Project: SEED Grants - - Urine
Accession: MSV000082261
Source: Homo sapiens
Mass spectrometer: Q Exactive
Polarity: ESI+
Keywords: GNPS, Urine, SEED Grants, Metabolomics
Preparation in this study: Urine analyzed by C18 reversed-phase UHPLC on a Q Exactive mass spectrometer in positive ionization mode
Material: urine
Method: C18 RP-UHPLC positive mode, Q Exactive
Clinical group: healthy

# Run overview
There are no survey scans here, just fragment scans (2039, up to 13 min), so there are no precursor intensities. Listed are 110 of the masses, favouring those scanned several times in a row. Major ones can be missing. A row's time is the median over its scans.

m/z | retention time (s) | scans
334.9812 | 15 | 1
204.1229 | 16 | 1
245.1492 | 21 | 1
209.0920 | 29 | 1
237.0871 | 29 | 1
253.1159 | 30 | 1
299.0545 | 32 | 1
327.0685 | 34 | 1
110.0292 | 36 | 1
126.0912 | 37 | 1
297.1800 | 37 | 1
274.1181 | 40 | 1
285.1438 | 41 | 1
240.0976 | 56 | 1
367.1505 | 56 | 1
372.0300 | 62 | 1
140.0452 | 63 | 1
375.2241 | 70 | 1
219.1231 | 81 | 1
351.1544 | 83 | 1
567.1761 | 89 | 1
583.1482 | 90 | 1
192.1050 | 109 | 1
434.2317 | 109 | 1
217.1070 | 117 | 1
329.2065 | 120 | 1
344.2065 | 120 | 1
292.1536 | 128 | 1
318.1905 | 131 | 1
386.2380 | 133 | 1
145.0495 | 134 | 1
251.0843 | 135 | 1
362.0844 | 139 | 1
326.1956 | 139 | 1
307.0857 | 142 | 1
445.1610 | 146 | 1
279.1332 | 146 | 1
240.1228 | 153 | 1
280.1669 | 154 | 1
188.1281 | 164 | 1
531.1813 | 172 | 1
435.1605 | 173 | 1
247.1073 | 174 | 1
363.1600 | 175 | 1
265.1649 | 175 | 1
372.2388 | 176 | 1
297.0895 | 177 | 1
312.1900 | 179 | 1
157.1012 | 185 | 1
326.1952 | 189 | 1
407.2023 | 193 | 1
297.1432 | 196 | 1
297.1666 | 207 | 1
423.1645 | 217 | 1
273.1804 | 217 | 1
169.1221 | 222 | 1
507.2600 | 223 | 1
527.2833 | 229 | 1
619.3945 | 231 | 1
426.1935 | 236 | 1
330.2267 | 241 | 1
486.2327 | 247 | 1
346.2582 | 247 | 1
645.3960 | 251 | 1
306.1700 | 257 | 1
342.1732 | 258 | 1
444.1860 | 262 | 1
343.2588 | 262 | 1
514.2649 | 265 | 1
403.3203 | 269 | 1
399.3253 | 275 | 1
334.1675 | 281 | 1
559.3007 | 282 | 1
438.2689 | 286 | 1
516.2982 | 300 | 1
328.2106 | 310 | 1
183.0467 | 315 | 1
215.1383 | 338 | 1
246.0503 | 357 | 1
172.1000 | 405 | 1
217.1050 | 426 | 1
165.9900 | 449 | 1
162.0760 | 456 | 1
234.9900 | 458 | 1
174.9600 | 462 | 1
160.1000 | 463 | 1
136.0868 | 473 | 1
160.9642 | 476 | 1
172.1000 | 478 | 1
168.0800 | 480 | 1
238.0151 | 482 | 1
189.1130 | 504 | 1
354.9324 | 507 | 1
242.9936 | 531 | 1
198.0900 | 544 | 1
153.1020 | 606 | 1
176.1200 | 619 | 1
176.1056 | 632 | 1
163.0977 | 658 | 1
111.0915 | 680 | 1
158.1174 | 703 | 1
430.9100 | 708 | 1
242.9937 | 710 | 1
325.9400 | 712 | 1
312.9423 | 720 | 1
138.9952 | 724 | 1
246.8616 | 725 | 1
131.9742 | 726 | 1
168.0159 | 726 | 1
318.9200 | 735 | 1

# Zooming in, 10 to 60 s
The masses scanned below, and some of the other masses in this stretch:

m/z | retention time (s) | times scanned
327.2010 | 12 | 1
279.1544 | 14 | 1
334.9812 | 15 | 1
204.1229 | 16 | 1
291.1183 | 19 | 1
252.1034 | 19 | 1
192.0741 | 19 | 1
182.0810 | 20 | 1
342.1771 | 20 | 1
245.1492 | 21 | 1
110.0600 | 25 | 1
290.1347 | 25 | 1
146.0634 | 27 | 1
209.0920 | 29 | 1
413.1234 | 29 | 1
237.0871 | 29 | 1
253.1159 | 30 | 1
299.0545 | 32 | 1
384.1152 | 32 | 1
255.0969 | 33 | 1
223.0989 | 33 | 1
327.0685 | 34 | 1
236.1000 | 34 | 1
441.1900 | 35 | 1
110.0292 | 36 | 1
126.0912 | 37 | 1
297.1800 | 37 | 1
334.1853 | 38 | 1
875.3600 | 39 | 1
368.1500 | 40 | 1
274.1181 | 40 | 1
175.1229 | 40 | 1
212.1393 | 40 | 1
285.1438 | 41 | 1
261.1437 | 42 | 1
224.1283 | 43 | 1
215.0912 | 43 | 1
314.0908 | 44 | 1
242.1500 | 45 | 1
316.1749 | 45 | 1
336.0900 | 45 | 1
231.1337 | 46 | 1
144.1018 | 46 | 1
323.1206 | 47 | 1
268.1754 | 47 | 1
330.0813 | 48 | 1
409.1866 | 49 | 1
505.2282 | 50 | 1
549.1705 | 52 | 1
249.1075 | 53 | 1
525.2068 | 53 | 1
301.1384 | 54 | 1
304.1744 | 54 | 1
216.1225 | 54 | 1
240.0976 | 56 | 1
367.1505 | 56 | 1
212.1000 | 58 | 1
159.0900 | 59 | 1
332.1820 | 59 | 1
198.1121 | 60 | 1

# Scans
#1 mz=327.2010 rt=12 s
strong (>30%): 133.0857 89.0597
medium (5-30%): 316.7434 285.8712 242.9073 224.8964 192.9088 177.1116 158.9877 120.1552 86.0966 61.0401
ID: [M+H]+ of C14H30O8; best candidate, uncertain: heptaethylene glycol, OCCOCCOCCOCCOCCOCCOCCO. The call may need more than this one scan.
Ranked candidates for C14H30O8 [M+H]+: heptaethylene glycol, OCCOCCOCCOCCOCCOCCOCCO 0.61; other 0.39
Fragment ions: m/z 177.1116 C8H17O4+ (loss of C6H14O4); m/z 133.0857 C6H13O3+ (loss of C8H18O5); m/z 89.0597 C4H9O2+

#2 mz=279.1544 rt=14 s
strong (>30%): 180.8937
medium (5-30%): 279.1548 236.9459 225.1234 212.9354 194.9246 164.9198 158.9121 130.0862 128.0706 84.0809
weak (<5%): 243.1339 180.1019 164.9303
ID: Ion formula probably C11H23N2O6+. Another ion of the same compound would help confirm this. Much of the strong signal is not assigned to this ion.

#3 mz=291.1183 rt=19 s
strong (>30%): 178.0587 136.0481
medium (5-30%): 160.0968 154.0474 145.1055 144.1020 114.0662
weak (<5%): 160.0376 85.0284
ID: Ion formula probably C11H19N2O7+. Another ion of the same compound would help confirm this.
Fragment ions: m/z 160.0968 C7H14NO3+ (loss of C4H5NO4); m/z 144.1020 C7H14NO2+ (loss of C4H5NO5); m/z 85.0284 C4H5O2+

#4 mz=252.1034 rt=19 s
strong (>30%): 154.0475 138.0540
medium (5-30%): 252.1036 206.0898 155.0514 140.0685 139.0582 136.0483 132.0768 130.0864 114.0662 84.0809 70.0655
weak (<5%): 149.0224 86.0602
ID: Fragments with one fitting formula: 130.0864 C6H12NO2+, 70.0655 C4H8N+.

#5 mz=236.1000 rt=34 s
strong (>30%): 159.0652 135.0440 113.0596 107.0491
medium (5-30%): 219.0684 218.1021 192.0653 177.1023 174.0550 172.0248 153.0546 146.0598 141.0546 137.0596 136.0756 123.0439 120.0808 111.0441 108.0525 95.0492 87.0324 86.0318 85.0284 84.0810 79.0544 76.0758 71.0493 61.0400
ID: Fragments with one fitting formula: 153.0546 C8H9O3+, 141.0546 C7H9O3+, 136.0756 C8H10NO+, 123.0439 C7H7O2+, 113.0596 C6H9O2+, 111.0441 C6H7O2+, 107.0491 C7H7O+, 95.0492 C6H7O+, 85.0284 C4H5O2+, 84.0810 C5H10N+, 79.0544 C6H7+, 76.0758 C3H10NO+, 71.0493 C4H7O+.

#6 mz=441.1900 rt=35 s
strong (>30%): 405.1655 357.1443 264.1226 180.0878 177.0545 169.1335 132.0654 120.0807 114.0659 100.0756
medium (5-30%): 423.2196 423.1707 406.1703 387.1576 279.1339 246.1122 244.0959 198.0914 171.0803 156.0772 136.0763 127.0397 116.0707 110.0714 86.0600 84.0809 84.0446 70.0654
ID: Fragments with one fitting formula: 169.1335 C9H17N2O+, 136.0763 C8H10NO+, 132.0654 C5H10NO3+, 127.0397 C6H7O3+, 120.0807 C8H10N+, 116.0707 C5H10NO2+, 114.0659 C4H8N3O+, 100.0756 C5H10NO+, 86.0600 C4H8NO+, 84.0809 C5H10N+, 84.0446 C4H6NO+, 70.0654 C4H8N+.

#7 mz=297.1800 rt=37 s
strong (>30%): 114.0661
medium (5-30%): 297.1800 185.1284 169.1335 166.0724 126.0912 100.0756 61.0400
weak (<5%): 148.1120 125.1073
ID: Ion formula probably C15H25N2O4+.

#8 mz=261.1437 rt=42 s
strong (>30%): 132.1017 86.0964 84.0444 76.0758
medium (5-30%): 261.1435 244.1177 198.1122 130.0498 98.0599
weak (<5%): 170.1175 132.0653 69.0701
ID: Formula C11H20N2O5, ion [M+H]+. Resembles gamma-Glutamylleucine (CC(C)CC(N=C(O)CCC(N)C(=O)O)C(=O)O) but not peak for peak; possibly an isomer. (Organic acids and derivatives > Carboxylic acids and derivatives).
Fragment ions: m/z 261.1435 C11H21N2O5+ precursor; m/z 244.1177 C11H18NO5+ (loss of NH3); m/z 198.1122 C10H16NO3+ (loss of CH5NO2); m/z 170.1175 C9H16NO2+ (loss of C2H5NO3); m/z 132.1017 C6H14NO2+ (loss of C5H7NO3); m/z 130.0498 C5H8NO3+ (loss of C6H13NO2); m/z 86.0964 C5H12N+ (loss of C6H9NO5); m/z 84.0444 C4H6NO+ (loss of C7H15NO4)

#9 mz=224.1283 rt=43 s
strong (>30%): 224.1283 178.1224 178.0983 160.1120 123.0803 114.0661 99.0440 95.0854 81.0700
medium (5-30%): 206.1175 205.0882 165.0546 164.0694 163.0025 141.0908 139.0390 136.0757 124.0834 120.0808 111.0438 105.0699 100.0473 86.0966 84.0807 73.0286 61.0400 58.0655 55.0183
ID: Composition C12H18NO3+; not identified further.
Fragment ions: m/z 224.1283 C12H18NO3+ precursor; m/z 206.1175 C12H16NO2+ (loss of H2O); m/z 178.1224 C11H16NO+ (loss of CH2O2); m/z 178.0983 C11H14O2+•; m/z 165.0546 C9H9O3+ (loss of C3H9N); m/z 160.1120 C11H14N+ (loss of CH2O2 + H2O); m/z 141.0908 C8H13O2+ (loss of C4H5NO); m/z 139.0390 C7H7O3+ (loss of C5H11N); m/z 136.0757 C8H10NO+ (loss of C4H8O2); m/z 123.0803 C8H11O+ (loss of C4H7NO2); m/z 120.0808 C8H10N+ (loss of C4H8O3); m/z 111.0438 C6H7O2+ (loss of C6H11NO); m/z 105.0699 C8H9+ (loss of C4H9NO3); m/z 99.0440 C5H7O2+ (loss of C7H11NO); m/z 95.0854 C7H11+ (loss of C5H7NO3); m/z 86.0966 C5H12N+ (loss of C7H6O3); m/z 84.0807 C5H10N+ (loss of C7H8O3); m/z 81.0700 C6H9+ (loss of C6H9NO3); m/z 73.0286 C3H5O2+ (loss of C9H13NO); m/z 58.0655 C3H8N+ (loss of C9H10O3); m/z 55.0183 C3H3O+ (loss of C9H15NO2)

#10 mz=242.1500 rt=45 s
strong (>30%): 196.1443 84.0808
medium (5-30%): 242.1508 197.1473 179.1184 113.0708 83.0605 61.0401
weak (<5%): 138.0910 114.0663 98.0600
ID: Likely formula C11H19N3O3 ([M+H]+, ion C11H20N3O3+). Likely class: Carboxylic acids and derivatives.
Ranked candidates for C11H19N3O3 [M+H]+: N6-[(2R)-3,4-Dihydro-2H-pyrrol-2-ylcarbonyl]-lysine, NC(CCCCNC(=O)C1CCC=N1)C(=O)O 0.33; 2-amino-6-[[(2S)-2-aminopent-4-ynoyl]amino]hexanoic acid, C#CCC(N)C(=O)NCCCCC(N)C(=O)O 0.05; other 0.62
Fragment ions: m/z 242.1508 C11H20N3O3+ precursor; m/z 196.1443 C10H18N3O+ (loss of CH2O2); m/z 179.1184 C10H15N2O+ (loss of CH5NO2); m/z 138.0910 C8H12NO+ (loss of C3H8N2O2); m/z 114.0663 C4H8N3O+ (loss of C7H12O2); m/z 113.0708 C5H9N2O+ (loss of C6H11NO2); m/z 98.0600 C5H8NO+ (loss of C6H12N2O2); m/z 84.0808 C5H10N+ (loss of C6H10N2O3); m/z 83.0605 C4H7N2+ (loss of C7H13NO3)

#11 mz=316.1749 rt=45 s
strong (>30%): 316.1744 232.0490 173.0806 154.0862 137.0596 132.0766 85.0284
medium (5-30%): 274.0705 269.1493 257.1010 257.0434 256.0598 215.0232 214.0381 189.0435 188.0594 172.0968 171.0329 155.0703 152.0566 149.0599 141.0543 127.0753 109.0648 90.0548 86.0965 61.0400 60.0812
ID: CAR 8:2;O2, C15H25NO6, [M+H]+; acylcarnitine by its class-specific fragments.
Fragment ions: m/z 316.1744 C15H26NO6+ precursor; m/z 257.1010 C12H17O6+ (loss of C3H9N); m/z 173.0806 C8H13O4+ (loss of C7H13NO2); m/z 172.0968 C8H14NO3+ (loss of C7H12O3); m/z 155.0703 C8H11O3+ (loss of C7H15NO3); m/z 154.0862 C8H12NO2+ (loss of C7H14O4); m/z 149.0599 C9H9O2+; m/z 141.0543 C7H9O3+ (loss of C8H17NO3); m/z 137.0596 C8H9O2+ (loss of C7H17NO4); m/z 127.0753 C7H11O2+ (loss of C8H15NO4); m/z 109.0648 C7H9O+; m/z 90.0548 C3H8NO2+; m/z 86.0965 C5H12N+; m/z 85.0284 C4H5O2+; m/z 60.0812 C3H10N+

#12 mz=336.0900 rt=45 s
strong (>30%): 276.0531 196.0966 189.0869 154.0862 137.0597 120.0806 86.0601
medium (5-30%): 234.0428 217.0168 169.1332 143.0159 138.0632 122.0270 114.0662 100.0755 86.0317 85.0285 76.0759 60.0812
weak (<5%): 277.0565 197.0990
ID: Fragments with one fitting formula: 154.0862 C8H12NO2+, 120.0806 C8H10N+, 86.0601 C4H8NO+, 85.0285 C4H5O2+, 76.0759 C3H10NO+, 60.0812 C3H10N+.

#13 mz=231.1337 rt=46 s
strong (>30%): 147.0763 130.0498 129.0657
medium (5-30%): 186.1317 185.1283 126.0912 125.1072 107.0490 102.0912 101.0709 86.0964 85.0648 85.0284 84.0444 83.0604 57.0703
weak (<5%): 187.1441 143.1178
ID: Likely formula C10H18N2O4 ([M+H]+, ion C10H19N2O4+). Likely class: Carboxylic acids and derivatives.
Ranked candidates for C10H18N2O4 [M+H]+: valerylglutamine, CCCCC(=O)NC(CCC(N)=O)C(=O)O 0.21; isovalerylglutamine, CC(C)CC(=O)NC(CCC(N)=O)C(=O)O 0.06; other 0.73
Fragment ions: m/z 187.1441 C9H19N2O2+ (loss of CO2); m/z 185.1283 C9H17N2O2+ (loss of CH2O2); m/z 147.0763 C5H11N2O3+ (loss of C5H8O); m/z 143.1178 C7H15N2O+ (loss of C3H4O3); m/z 130.0498 C5H8NO3+ (loss of C5H11NO); m/z 129.0657 C5H9N2O2+ (loss of C5H10O2); m/z 126.0912 C7H12NO+ (loss of C3H7NO3); m/z 125.1072 C7H13N2+ (loss of C3H6O4); m/z 107.0490 C7H7O+; m/z 102.0912 C5H12NO+ (loss of C5H7NO3); m/z 101.0709 C4H9N2O+ (loss of C6H10O3); m/z 86.0964 C5H12N+ (loss of C5H7NO4); m/z 85.0648 C5H9O+ (loss of C5H10N2O3); m/z 85.0284 C4H5O2+ (loss of C6H14N2O2); m/z 84.0444 C4H6NO+ (loss of C6H13NO3); m/z 83.0604 C4H7N2+ (loss of C6H12O4); m/z 57.0703 C4H9+ (loss of C6H10N2O4)

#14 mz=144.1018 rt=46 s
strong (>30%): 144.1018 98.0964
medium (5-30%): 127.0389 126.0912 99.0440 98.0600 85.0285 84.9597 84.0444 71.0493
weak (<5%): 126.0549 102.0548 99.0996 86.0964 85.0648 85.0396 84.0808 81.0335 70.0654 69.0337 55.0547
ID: Composition C7H14NO2+; not identified further.
Fragment ions: m/z 144.1018 C7H14NO2+ precursor; m/z 126.0912 C7H12NO+ (loss of H2O); m/z 102.0548 C4H8NO2+ (loss of C3H6); m/z 99.0440 C5H7O2+ (loss of C2H7N); m/z 98.0964 C6H12N+ (loss of CH2O2); m/z 98.0600 C5H8NO+ (loss of C2H6O); m/z 86.0964 C5H12N+ (loss of C2H2O2); m/z 85.0648 C5H9O+ (loss of C2H5NO); m/z 85.0285 C4H5O2+ (loss of C3H9N); m/z 84.0808 C5H10N+ (loss of C2H4O2); m/z 84.0444 C4H6NO+ (loss of C3H8O); m/z 81.0335 C5H5O+; m/z 71.0493 C4H7O+ (loss of C3H7NO); m/z 70.0654 C4H8N+ (loss of C3H6O2); m/z 69.0337 C4H5O+ (loss of C3H9NO); m/z 55.0547 C4H7+ (loss of C3H7NO2)

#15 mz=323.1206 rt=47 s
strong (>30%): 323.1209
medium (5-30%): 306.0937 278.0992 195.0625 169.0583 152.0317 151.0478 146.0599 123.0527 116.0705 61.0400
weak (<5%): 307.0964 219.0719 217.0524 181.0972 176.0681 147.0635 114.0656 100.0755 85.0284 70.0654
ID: Likely formula C13H20N2O6 ([M+Na]+, ion C13H20N2NaO6+). Likely class: Carboxylic acids and derivatives.
Fragment ions: m/z 323.1209 C13H20N2NaO6+ precursor; m/z 306.0937 C13H17NNaO6+ (loss of NH3); m/z 278.0992 C12H17NNaO5+ (loss of CH3NO); m/z 195.0625 C8H12NaO4+ (loss of C5H8N2O2); m/z 181.0972 C9H13N2O2+ (loss of C4H7NaO4); m/z 176.0681 C8H11NNaO2+ (loss of C5H9NO4); m/z 169.0583 C5H10N2NaO3+ (loss of C8H10O3); m/z 152.0317 C5H7NNaO3+ (loss of C8H13NO3); m/z 151.0478 C5H8N2NaO2+ (loss of C8H12O4); m/z 146.0599 C9H8NO+; m/z 123.0527 C4H8N2NaO+; m/z 116.0705 C5H10NO2+; m/z 100.0755 C5H10NO+; m/z 85.0284 C4H5O2+; m/z 70.0654 C4H8N+

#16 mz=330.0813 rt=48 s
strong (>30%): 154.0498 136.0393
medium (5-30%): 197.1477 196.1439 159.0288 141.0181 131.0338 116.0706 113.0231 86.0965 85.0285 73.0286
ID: Composition C13H16NO9+; not identified further. Likely class: Organooxygen compounds.
Fragment ions: m/z 159.0288 C6H7O5+ (loss of C7H9NO4); m/z 154.0498 C7H8NO3+ (loss of C6H8O6); m/z 141.0181 C6H5O4+ (loss of C7H11NO5); m/z 136.0393 C7H6NO2+ (loss of C6H10O7); m/z 131.0338 C5H7O4+ (loss of C8H9NO5); m/z 116.0706 C5H10NO2+; m/z 113.0231 C5H5O3+; m/z 86.0965 C5H12N+; m/z 85.0285 C4H5O2+; m/z 73.0286 C3H5O2+

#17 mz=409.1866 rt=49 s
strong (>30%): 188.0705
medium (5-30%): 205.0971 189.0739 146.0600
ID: Composition C22H25N4O4+; not identified further. Likely class: Indoles and derivatives.
Fragment ions: m/z 205.0971 C11H13N2O2+; m/z 188.0705 C11H10NO2+; m/z 146.0600 C9H8NO+

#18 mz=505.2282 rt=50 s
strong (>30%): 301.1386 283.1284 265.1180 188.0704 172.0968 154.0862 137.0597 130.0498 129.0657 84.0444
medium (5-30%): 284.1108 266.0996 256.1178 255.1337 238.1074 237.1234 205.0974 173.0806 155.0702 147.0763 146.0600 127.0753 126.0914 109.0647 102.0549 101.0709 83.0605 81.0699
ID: Likely formula C24H32N4O8 ([M+H]+, ion C24H33N4O8+). Likely class: Carboxylic acids and derivatives.
Fragment ions: m/z 301.1386 C13H21N2O6+; m/z 284.1108 C11H16N4O5+•; m/z 283.1284 C13H19N2O5+; m/z 265.1180 C13H17N2O4+; m/z 256.1178 C12H18NO5+; m/z 255.1337 C12H19N2O4+; m/z 238.1074 C12H16NO4+; m/z 237.1234 C12H17N2O3+; m/z 205.0974 C11H13N2O2+; m/z 188.0704 C11H10NO2+; m/z 173.0806 C8H13O4+; m/z 172.0968 C8H14NO3+; m/z 155.0702 C8H11O3+; m/z 154.0862 C8H12NO2+; m/z 147.0763 C5H11N2O3+; m/z 146.0600 C9H8NO+; m/z 137.0597 C8H9O2+; m/z 130.0498 C5H8NO3+; m/z 129.0657 C5H9N2O2+; m/z 127.0753 C7H11O2+; m/z 126.0914 C7H12NO+; m/z 109.0647 C7H9O+; m/z 102.0549 C4H8NO2+; m/z 101.0709 C4H9N2O+; m/z 84.0444 C4H6NO+; m/z 83.0605 C4H7N2+; m/z 81.0699 C6H9+

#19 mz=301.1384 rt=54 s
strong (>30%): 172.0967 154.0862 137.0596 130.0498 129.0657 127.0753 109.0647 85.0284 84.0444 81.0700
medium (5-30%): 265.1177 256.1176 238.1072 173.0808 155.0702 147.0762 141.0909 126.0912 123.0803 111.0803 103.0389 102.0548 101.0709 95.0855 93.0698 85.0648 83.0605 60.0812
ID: Composition C13H21N2O6+; not identified further. Likely class: Carboxylic acids and derivatives.
Fragment ions: m/z 265.1177 C13H17N2O4+ (loss of 2 H2O); m/z 256.1176 C12H18NO5+ (loss of CH3NO); m/z 238.1072 C12H16NO4+ (loss of CH5NO2); m/z 173.0808 C8H13O4+ (loss of C5H8N2O2); m/z 172.0967 C8H14NO3+ (loss of C5H7NO3); m/z 155.0702 C8H11O3+ (loss of C5H10N2O3); m/z 154.0862 C8H12NO2+ (loss of C5H9NO4); m/z 147.0762 C5H11N2O3+ (loss of C8H10O3); m/z 141.0909 C8H13O2+ (loss of C5H8N2O4); m/z 137.0596 C8H9O2+ (loss of C5H12N2O4); m/z 130.0498 C5H8NO3+ (loss of C8H13NO3); m/z 129.0657 C5H9N2O2+ (loss of C8H12O4); m/z 127.0753 C7H11O2+ (loss of C6H10N2O4); m/z 126.0912 C7H12NO+ (loss of C6H9NO5); m/z 123.0803 C8H11O+ (loss of C5H10N2O5); m/z 111.0803 C7H11O+ (loss of C6H10N2O5); m/z 109.0647 C7H9O+ (loss of C6H12N2O5); m/z 103.0389 C4H7O3+ (loss of C9H14N2O3); m/z 102.0548 C4H8NO2+ (loss of C9H13NO4); m/z 101.0709 C4H9N2O+; m/z 95.0855 C7H11+; m/z 93.0698 C7H9+; m/z 85.0648 C5H9O+; m/z 85.0284 C4H5O2+; m/z 84.0444 C4H6NO+; m/z 83.0605 C4H7N2+; m/z 81.0700 C6H9+; m/z 60.0812 C3H10N+

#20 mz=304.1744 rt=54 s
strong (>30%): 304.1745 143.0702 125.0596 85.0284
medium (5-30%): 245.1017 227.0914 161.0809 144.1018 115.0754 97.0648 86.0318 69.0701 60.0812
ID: CAR 7:1;O2, C14H25NO6, [M+H]+; acylcarnitine by its class-specific fragments.
Fragment ions: m/z 304.1745 C14H26NO6+ precursor; m/z 245.1017 C11H17O6+ (loss of C3H9N); m/z 227.0914 C11H15O5+; m/z 161.0809 C7H13O4+ (loss of C7H13NO2); m/z 144.1018 C7H14NO2+ (loss of C7H12O4); m/z 143.0702 C7H11O3+ (loss of C7H15NO3); m/z 125.0596 C7H9O2+ (loss of C7H17NO4); m/z 115.0754 C6H11O2+ (loss of C8H15NO4); m/z 97.0648 C6H9O+; m/z 85.0284 C4H5O2+; m/z 69.0701 C5H9+; m/z 60.0812 C3H10N+

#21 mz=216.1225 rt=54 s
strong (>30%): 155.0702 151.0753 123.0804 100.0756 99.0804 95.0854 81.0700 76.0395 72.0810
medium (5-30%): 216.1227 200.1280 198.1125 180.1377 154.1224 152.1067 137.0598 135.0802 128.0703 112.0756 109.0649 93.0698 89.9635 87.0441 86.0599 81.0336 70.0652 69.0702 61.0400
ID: Likely formula C10H17NO4 ([M+H]+, ion C10H18NO4+). Likely class: Carboxylic acids and derivatives.
Fragment ions: m/z 216.1227 C10H18NO4+ precursor; m/z 198.1125 C10H16NO3+ (loss of H2O); m/z 155.0702 C8H11O3+ (loss of C2H7NO); m/z 154.1224 C9H16NO+ (loss of CH2O3); m/z 152.1067 C9H14NO+ (loss of CH2O2 + H2O); m/z 151.0753 C9H11O2+; m/z 137.0598 C8H9O2+; m/z 135.0802 C9H11O+; m/z 128.0703 C6H10NO2+ (loss of C4H8O2); m/z 123.0804 C8H11O+ (loss of C2H7NO3); m/z 112.0756 C6H10NO+ (loss of C4H8O3); m/z 109.0649 C7H9O+ (loss of C3H9NO3); m/z 100.0756 C5H10NO+ (loss of C5H8O3); m/z 99.0804 C6H11O+ (loss of C4H7NO3); m/z 95.0854 C7H11+ (loss of C3H7NO4); m/z 93.0698 C7H9+ (loss of C3H9NO4); m/z 87.0441 C4H7O2+ (loss of C6H11NO2); m/z 86.0599 C4H8NO+ (loss of C6H10O3); m/z 81.0700 C6H9+ (loss of C4H9NO4); m/z 81.0336 C5H5O+ (loss of C5H13NO3); m/z 76.0395 C2H6NO2+ (loss of C8H12O2); m/z 72.0810 C4H10N+ (loss of C6H8O4); m/z 70.0652 C4H8N+ (loss of C6H10O4); m/z 69.0702 C5H9+ (loss of C5H9NO4)

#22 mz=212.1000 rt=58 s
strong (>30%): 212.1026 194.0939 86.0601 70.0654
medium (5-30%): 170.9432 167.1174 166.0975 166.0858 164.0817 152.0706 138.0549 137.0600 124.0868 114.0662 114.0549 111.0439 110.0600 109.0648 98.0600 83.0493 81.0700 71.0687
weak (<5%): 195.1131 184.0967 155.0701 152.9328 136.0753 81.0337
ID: Likely formula C9H13N3O3 ([M+H]+, ion C9H14N3O3+).
Fragment ions: m/z 212.1026 C9H14N3O3+ precursor; m/z 166.0975 C8H12N3O+ (loss of CH2O2); m/z 164.0817 C8H10N3O+ (loss of CH4O2); m/z 155.0701 C8H11O3+ (loss of CH3N3); m/z 152.0706 C8H10NO2+ (loss of CH4N2O); m/z 138.0549 C7H8NO2+ (loss of C2H6N2O); m/z 137.0600 C8H9O2+ (loss of CH5N3O); m/z 136.0753 C8H10NO+ (loss of CH4N2O2); m/z 124.0868 C6H10N3+ (loss of C3H4O3); m/z 114.0662 C4H8N3O+ (loss of C5H6O2); m/z 114.0549 C5H8NO2+ (loss of C4H6N2O); m/z 111.0439 C6H7O2+ (loss of C3H7N3O); m/z 110.0600 C6H8NO+ (loss of C3H6N2O2); m/z 109.0648 C7H9O+ (loss of C2H5N3O2); m/z 98.0600 C5H8NO+ (loss of C4H6N2O2); m/z 86.0601 C4H8NO+ (loss of C5H6N2O2); m/z 83.0493 C5H7O+ (loss of C4H7N3O2); m/z 81.0700 C6H9+ (loss of C3H5N3O3); m/z 81.0337 C5H5O+ (loss of C4H9N3O2); m/z 70.0654 C4H8N+ (loss of C5H6N2O3)

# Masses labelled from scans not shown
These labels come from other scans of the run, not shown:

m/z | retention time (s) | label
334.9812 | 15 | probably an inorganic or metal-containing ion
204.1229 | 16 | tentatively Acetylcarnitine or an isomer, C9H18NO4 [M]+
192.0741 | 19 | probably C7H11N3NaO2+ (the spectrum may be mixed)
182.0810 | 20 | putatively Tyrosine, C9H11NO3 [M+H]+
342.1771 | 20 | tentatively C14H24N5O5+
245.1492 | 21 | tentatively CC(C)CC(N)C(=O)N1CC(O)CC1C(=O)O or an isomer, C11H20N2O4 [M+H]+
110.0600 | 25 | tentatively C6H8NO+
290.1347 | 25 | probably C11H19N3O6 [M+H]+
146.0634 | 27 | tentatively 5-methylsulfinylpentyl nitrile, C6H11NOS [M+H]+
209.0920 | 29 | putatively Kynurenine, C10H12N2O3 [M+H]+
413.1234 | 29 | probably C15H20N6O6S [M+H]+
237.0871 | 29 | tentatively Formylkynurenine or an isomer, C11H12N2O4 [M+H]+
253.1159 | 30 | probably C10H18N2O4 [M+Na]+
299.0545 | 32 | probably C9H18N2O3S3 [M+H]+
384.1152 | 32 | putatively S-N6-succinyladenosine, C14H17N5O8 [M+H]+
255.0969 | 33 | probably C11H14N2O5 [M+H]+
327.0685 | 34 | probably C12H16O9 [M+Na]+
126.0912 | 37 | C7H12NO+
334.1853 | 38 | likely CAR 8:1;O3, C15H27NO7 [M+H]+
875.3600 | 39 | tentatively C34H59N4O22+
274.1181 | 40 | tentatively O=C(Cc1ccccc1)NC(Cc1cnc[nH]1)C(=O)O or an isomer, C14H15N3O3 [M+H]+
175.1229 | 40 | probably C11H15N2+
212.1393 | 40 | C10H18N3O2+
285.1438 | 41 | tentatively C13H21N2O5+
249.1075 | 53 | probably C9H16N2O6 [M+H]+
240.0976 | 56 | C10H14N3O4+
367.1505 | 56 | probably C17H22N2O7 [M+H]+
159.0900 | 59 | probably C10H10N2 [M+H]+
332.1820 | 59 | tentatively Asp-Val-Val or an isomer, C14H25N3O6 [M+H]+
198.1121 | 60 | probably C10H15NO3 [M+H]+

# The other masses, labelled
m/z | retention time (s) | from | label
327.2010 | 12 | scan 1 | tentatively heptaethylene glycol, C14H30O8 [M+H]+, usually a lab contaminant
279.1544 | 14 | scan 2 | tentatively C11H23N2O6+ (the spectrum may be mixed)
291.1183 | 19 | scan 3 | tentatively C11H19N2O7+
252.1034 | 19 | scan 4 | not assigned
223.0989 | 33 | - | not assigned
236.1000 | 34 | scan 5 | not assigned
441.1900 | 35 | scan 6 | not assigned
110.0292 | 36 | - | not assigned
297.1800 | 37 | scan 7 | tentatively C15H25N2O4+
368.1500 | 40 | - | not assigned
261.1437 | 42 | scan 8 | tentatively gamma-Glutamylleucine or an isomer, C11H20N2O5 [M+H]+
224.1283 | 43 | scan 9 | C12H18NO3+
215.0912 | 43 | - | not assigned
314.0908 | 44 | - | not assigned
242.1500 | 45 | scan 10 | probably C11H19N3O3 [M+H]+
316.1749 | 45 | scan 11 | CAR 8:2;O2, C15H25NO6 [M+H]+
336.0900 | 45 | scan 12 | not assigned
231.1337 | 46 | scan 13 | probably C10H18N2O4 [M+H]+
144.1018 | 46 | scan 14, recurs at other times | C7H14NO2+ (perhaps background, or a peak's tail)
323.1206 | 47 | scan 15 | probably C13H20N2O6 [M+Na]+
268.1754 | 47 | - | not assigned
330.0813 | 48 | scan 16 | C13H16NO9+
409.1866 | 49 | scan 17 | C22H25N4O4+
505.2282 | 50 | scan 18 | probably C24H32N4O8 [M+H]+
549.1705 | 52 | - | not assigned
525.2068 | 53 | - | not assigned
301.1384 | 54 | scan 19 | C13H21N2O6+
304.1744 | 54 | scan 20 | CAR 7:1;O2, C14H25NO6 [M+H]+
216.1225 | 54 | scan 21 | probably C10H17NO4 [M+H]+
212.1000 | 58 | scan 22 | probably C9H13N3O3 [M+H]+